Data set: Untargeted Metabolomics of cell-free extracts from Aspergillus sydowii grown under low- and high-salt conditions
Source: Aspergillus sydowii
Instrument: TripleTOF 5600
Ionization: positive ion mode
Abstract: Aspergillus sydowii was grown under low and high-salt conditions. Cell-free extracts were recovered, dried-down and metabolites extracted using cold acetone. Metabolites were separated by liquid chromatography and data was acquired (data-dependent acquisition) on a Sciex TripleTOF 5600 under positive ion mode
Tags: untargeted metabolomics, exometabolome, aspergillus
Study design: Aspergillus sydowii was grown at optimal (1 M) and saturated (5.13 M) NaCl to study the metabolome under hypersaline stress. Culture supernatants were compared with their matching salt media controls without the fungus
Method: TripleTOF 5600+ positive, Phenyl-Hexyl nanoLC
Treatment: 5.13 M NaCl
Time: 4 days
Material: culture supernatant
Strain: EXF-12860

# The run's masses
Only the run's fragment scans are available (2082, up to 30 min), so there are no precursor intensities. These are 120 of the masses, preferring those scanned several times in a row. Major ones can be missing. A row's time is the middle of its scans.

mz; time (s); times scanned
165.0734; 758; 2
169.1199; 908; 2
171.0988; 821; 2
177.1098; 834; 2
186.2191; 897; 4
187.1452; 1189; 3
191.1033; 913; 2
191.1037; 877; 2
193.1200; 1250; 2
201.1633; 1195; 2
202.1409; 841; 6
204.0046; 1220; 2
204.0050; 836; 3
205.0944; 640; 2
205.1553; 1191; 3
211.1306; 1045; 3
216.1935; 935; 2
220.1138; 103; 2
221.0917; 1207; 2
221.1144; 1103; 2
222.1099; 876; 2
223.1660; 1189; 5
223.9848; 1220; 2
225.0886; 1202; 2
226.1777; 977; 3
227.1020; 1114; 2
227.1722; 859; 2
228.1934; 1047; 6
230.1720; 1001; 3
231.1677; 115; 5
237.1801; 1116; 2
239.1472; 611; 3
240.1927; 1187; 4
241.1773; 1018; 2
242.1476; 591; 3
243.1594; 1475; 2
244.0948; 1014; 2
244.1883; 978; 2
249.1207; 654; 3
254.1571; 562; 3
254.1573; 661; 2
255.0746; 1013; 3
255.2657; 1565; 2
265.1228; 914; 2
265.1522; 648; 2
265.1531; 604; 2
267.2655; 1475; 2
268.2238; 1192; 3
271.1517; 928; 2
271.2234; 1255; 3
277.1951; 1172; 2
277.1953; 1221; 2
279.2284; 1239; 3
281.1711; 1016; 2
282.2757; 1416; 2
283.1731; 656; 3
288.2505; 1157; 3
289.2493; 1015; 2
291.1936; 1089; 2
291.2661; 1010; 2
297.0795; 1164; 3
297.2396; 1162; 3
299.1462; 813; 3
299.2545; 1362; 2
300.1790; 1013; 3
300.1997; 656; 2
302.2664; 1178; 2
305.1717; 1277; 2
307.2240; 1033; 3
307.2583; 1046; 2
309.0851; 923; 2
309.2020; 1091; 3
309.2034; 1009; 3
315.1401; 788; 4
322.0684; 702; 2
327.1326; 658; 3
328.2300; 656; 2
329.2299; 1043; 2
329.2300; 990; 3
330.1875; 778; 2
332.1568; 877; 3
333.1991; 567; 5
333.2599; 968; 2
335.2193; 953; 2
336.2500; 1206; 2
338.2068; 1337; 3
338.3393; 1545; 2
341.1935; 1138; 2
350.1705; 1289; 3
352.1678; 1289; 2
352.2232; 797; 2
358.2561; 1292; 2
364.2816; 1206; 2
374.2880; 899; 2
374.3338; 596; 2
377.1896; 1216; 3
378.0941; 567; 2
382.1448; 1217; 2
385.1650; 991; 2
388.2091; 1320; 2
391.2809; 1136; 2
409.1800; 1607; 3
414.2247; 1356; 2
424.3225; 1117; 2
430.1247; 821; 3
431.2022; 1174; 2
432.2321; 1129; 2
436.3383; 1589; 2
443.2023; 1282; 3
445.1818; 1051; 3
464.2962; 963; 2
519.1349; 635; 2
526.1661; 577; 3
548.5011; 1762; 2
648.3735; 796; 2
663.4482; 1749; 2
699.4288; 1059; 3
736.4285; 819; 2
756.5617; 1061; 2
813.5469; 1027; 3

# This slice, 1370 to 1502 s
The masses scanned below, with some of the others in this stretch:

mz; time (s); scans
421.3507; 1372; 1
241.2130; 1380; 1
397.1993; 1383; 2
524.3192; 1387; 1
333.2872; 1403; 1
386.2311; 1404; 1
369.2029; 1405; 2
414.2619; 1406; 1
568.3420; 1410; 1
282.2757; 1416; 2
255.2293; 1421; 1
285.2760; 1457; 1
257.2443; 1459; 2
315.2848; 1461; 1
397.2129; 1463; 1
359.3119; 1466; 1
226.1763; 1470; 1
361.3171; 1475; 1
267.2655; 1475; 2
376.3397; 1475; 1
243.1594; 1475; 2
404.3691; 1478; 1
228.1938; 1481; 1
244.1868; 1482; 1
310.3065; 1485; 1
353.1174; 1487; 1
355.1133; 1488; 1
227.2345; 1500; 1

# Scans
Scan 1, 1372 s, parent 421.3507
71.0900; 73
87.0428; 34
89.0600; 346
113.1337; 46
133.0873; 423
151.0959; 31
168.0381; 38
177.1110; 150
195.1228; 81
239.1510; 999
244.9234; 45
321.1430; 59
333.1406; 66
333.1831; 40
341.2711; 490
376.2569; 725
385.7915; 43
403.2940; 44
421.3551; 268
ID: Composition C23H49O6+; not identified further. A better scan would help confirm this.

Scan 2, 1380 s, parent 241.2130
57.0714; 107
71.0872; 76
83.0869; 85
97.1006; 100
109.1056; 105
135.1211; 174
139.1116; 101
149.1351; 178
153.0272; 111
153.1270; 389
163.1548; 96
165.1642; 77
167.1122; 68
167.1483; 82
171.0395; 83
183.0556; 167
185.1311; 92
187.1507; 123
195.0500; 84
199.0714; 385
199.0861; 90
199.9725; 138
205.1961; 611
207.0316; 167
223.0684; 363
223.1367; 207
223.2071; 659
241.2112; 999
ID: Unknown.

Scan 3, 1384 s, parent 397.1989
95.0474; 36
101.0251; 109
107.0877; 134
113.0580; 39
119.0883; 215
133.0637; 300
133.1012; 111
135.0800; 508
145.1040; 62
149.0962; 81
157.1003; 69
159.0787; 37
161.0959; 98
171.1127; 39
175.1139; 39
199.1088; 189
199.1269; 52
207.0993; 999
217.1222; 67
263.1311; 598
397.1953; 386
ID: Low-mass fragments fit 157.1003 C12H13+, 149.0962 C10H13O+, 133.1012 C10H13+.

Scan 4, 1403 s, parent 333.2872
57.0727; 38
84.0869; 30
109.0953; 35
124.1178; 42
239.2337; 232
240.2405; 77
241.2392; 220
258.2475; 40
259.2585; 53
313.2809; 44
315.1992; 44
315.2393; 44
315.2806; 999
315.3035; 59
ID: Formula candidates: C21H37N2O+ 0.24.

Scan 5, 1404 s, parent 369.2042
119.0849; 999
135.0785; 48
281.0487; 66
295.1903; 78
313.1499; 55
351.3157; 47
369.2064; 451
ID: Ion formula probably C23H29O4+. Estimated probability 0.79.
Ranked candidates for C23H28O4 [M+H]+:
- Cc1cc(C)cc(C2OCC3(CO2)COC(c2cc(C)cc(C)c2)OC3)c1 (6%)
- Cc1ccc(C2OCC3(CO2)COC(c2ccc(C)cc2C)OC3)c(C)c1 (3%)
- Cc1ccc(C)c(C2OCC3(CO2)COC(c2cc(C)ccc2C)OC3)c1 (3%)
- Cc1ccc(C2OCC3(CO2)COC(c2ccc(C)c(C)c2)OC3)cc1C (in silico) (3%)
- none of these (85%)
Assigned peaks:
- 119.0849 C9H11+
- 369.2064 C23H29O4+ precursor

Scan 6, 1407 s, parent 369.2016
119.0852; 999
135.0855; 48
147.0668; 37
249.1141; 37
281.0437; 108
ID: Ion formula probably C23H29O4+. A better scan would help confirm this. Estimated probability 0.76.
Assigned peaks:
- 119.0852 C9H11+

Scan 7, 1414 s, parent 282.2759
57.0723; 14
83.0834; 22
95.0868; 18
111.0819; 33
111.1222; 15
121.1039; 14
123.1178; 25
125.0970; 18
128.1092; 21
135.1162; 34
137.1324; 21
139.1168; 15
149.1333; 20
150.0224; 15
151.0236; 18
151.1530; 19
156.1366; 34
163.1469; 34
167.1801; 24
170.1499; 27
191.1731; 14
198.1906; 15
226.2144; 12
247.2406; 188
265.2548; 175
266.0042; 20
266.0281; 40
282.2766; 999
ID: Ion formula probably C18H36NO+. A better scan would help confirm this.

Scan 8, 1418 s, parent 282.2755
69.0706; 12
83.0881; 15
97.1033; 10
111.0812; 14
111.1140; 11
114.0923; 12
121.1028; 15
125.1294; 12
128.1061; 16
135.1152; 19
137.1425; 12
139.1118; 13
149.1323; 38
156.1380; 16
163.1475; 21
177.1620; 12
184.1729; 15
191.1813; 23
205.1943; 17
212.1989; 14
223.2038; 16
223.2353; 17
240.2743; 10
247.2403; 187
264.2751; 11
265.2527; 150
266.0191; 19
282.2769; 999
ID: Ion formula probably C18H36NO+. Estimated probability 0.83.
Assigned peaks:
- 69.0706 C5H9+
- 111.0812 C7H11O+
- 128.1061 C7H14NO+
- 139.1118 C9H15O+
- 149.1323 C11H17+
- 156.1380 C9H18NO+
- 205.1943 C15H25+
- 223.2038 C15H27O+ (C3H9N lost)
- 247.2403 C18H31+ (H2O + NH3 lost)
- 265.2527 C18H33O+ (NH3 lost)
- 282.2769 C18H36NO+ precursor

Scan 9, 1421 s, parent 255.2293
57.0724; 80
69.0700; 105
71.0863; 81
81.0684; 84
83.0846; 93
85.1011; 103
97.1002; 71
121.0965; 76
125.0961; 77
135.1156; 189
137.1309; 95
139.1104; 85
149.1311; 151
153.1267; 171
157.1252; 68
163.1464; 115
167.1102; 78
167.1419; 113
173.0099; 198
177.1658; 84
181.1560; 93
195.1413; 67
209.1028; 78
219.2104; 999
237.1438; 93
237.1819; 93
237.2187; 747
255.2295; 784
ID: Composition C16H31O2+; not identified further. Estimated probability 1.00.
Assigned peaks:
- 69.0700 C5H9+
- 71.0863 C5H11+
- 83.0846 C6H11+
- 85.1011 C6H13+
- 97.1002 C7H13+
- 125.0961 C8H13O+
- 135.1156 C10H15+
- 153.1267 C10H17O+
- 167.1419 C11H19O+ (C5H12O lost)
- 219.2104 C16H27+ (2 H2O lost)
- 255.2295 C16H31O2+ precursor

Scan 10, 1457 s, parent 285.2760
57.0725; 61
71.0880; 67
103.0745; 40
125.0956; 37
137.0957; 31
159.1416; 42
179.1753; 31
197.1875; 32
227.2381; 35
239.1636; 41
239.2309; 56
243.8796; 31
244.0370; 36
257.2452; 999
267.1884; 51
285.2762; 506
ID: Composition C18H37O2+; not identified further. A better scan would help confirm this.

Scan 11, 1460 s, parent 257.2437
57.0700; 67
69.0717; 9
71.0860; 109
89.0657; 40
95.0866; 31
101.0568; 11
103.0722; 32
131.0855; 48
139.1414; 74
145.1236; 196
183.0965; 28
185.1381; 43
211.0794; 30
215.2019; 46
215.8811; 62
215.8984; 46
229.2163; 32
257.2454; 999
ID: Ion formula probably C16H33O2+. A better scan would help confirm this.

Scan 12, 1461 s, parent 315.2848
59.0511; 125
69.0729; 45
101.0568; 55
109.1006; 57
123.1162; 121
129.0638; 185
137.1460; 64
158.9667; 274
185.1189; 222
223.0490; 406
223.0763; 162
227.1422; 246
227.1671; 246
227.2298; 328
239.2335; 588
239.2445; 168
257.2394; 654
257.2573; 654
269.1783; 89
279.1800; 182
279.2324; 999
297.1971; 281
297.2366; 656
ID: Low-mass fragments fit 109.1006 C8H13+.

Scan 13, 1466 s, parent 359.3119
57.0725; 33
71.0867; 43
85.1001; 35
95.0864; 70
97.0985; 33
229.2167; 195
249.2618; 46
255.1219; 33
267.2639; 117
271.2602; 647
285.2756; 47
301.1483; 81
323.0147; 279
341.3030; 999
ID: Tentatively the lipid MG 18:0 (C21H42O4, [M+H]+). A better scan would help confirm this. Estimated probability 0.69.
Assigned peaks:
- 95.0864 C7H11+
- 229.2167 C14H29O2+
- 341.3030 C21H41O3+ (H2O lost)

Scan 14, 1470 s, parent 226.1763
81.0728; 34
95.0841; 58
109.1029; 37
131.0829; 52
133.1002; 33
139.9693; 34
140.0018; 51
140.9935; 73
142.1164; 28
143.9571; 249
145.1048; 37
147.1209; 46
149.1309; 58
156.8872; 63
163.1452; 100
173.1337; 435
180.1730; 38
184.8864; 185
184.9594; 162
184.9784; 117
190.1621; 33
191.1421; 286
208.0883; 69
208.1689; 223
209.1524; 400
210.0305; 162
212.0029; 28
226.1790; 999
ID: Neutral losses: NH3 to 209.1524.

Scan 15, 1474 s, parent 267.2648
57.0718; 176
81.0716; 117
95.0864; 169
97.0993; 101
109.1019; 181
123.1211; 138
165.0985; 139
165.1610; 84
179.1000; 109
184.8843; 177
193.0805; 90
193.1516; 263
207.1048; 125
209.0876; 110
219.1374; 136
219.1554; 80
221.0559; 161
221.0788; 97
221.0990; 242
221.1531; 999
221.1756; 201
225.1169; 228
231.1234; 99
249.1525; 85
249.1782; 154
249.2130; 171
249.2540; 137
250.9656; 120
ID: Composition C18H35O+; not identified further. A better scan would help confirm this. Some main peaks are unassigned, so the spectrum may be mixed.

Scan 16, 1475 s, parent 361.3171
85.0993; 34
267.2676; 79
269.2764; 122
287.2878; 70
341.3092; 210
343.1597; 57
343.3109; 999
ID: Formula candidates: C23H41N2O+ 0.14.

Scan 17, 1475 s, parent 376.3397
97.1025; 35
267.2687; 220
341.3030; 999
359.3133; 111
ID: C21H46NO4+; most likely C21H42O4 as [M+NH4]+. No structure assigned. Estimated probability 0.99.
Assigned peaks:
- 267.2687 C18H35O+
- 341.3030 C21H41O3+ (H2O + NH3 lost)
- 359.3133 C21H43O4+ (NH3 lost)

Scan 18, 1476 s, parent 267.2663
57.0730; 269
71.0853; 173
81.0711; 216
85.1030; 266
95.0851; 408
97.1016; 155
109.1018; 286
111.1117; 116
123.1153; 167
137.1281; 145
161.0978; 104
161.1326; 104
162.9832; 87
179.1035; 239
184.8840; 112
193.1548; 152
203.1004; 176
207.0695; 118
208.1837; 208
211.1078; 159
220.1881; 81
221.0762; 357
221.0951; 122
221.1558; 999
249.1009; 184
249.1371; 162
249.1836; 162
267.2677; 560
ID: Composition C18H35O+; not identified further.

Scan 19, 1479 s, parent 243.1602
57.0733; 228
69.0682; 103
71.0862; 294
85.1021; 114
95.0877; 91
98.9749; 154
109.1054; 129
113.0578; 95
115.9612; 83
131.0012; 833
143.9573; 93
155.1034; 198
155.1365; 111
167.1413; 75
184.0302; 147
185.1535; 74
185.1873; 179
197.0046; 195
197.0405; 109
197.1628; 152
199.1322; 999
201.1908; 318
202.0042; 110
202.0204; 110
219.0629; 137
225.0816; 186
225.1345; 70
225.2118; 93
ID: Low-mass fragments fit 85.1021 C6H13+, 71.0862 C5H11+.

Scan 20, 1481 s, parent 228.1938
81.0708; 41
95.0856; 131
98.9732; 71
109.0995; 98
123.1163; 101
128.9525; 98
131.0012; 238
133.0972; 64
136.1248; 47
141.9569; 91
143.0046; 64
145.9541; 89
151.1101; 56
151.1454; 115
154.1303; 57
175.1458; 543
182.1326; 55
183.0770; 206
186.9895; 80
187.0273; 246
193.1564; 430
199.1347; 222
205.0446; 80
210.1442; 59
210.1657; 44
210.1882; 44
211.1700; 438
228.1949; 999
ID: Composition C13H26NO2+; not identified further.

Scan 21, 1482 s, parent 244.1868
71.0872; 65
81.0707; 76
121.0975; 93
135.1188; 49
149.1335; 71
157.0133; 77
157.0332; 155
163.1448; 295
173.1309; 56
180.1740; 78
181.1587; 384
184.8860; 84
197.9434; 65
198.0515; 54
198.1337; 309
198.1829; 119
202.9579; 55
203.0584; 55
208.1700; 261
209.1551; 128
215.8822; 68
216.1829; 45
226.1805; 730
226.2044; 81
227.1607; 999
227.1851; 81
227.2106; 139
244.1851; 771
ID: Neutral losses: NH3 to 227.1607, CH2O2 to 198.1829. Low-mass fragments fit 81.0707 C6H9+.

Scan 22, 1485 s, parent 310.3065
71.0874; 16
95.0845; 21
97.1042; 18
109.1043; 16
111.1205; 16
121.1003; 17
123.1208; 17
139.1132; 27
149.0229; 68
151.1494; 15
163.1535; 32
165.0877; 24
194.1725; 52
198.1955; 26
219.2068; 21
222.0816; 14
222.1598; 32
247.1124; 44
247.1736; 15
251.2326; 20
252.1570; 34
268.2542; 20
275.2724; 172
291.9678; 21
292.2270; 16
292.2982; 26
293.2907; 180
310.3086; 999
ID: Composition C20H40NO+; not identified further. A better scan would help confirm this.

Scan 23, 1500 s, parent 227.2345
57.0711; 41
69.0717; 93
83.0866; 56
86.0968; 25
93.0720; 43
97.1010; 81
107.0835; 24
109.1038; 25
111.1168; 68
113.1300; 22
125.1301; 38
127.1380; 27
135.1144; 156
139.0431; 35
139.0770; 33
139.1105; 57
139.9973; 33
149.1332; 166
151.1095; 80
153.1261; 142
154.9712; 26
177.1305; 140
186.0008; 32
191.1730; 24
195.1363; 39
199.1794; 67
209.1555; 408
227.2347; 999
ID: Unassigned.

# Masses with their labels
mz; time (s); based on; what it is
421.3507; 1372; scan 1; probably C23H49O6+
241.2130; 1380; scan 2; unknown
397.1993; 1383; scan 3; unknown
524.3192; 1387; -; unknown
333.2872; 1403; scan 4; unknown
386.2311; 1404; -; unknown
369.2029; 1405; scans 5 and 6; tentatively C23H29O4+
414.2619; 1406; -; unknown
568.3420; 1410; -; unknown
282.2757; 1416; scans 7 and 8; tentatively C18H36NO+
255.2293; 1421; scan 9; C16H31O2+
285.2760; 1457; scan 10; probably C18H37O2+
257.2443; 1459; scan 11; tentatively C16H33O2+
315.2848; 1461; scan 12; unknown
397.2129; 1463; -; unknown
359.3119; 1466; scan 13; tentatively MG 18:0, C21H42O4 [M+H]+
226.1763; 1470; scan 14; unknown
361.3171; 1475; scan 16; unknown
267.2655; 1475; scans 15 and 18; probably C18H35O+ (the spectrum may be mixed)
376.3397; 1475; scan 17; probably C21H42O4 [M+NH4]+
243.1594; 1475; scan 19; unknown
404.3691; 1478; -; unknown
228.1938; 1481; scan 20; probably C13H26NO2+
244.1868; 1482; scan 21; unknown
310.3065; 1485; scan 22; probably C20H40NO+
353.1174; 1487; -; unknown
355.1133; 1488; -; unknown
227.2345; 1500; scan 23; unknown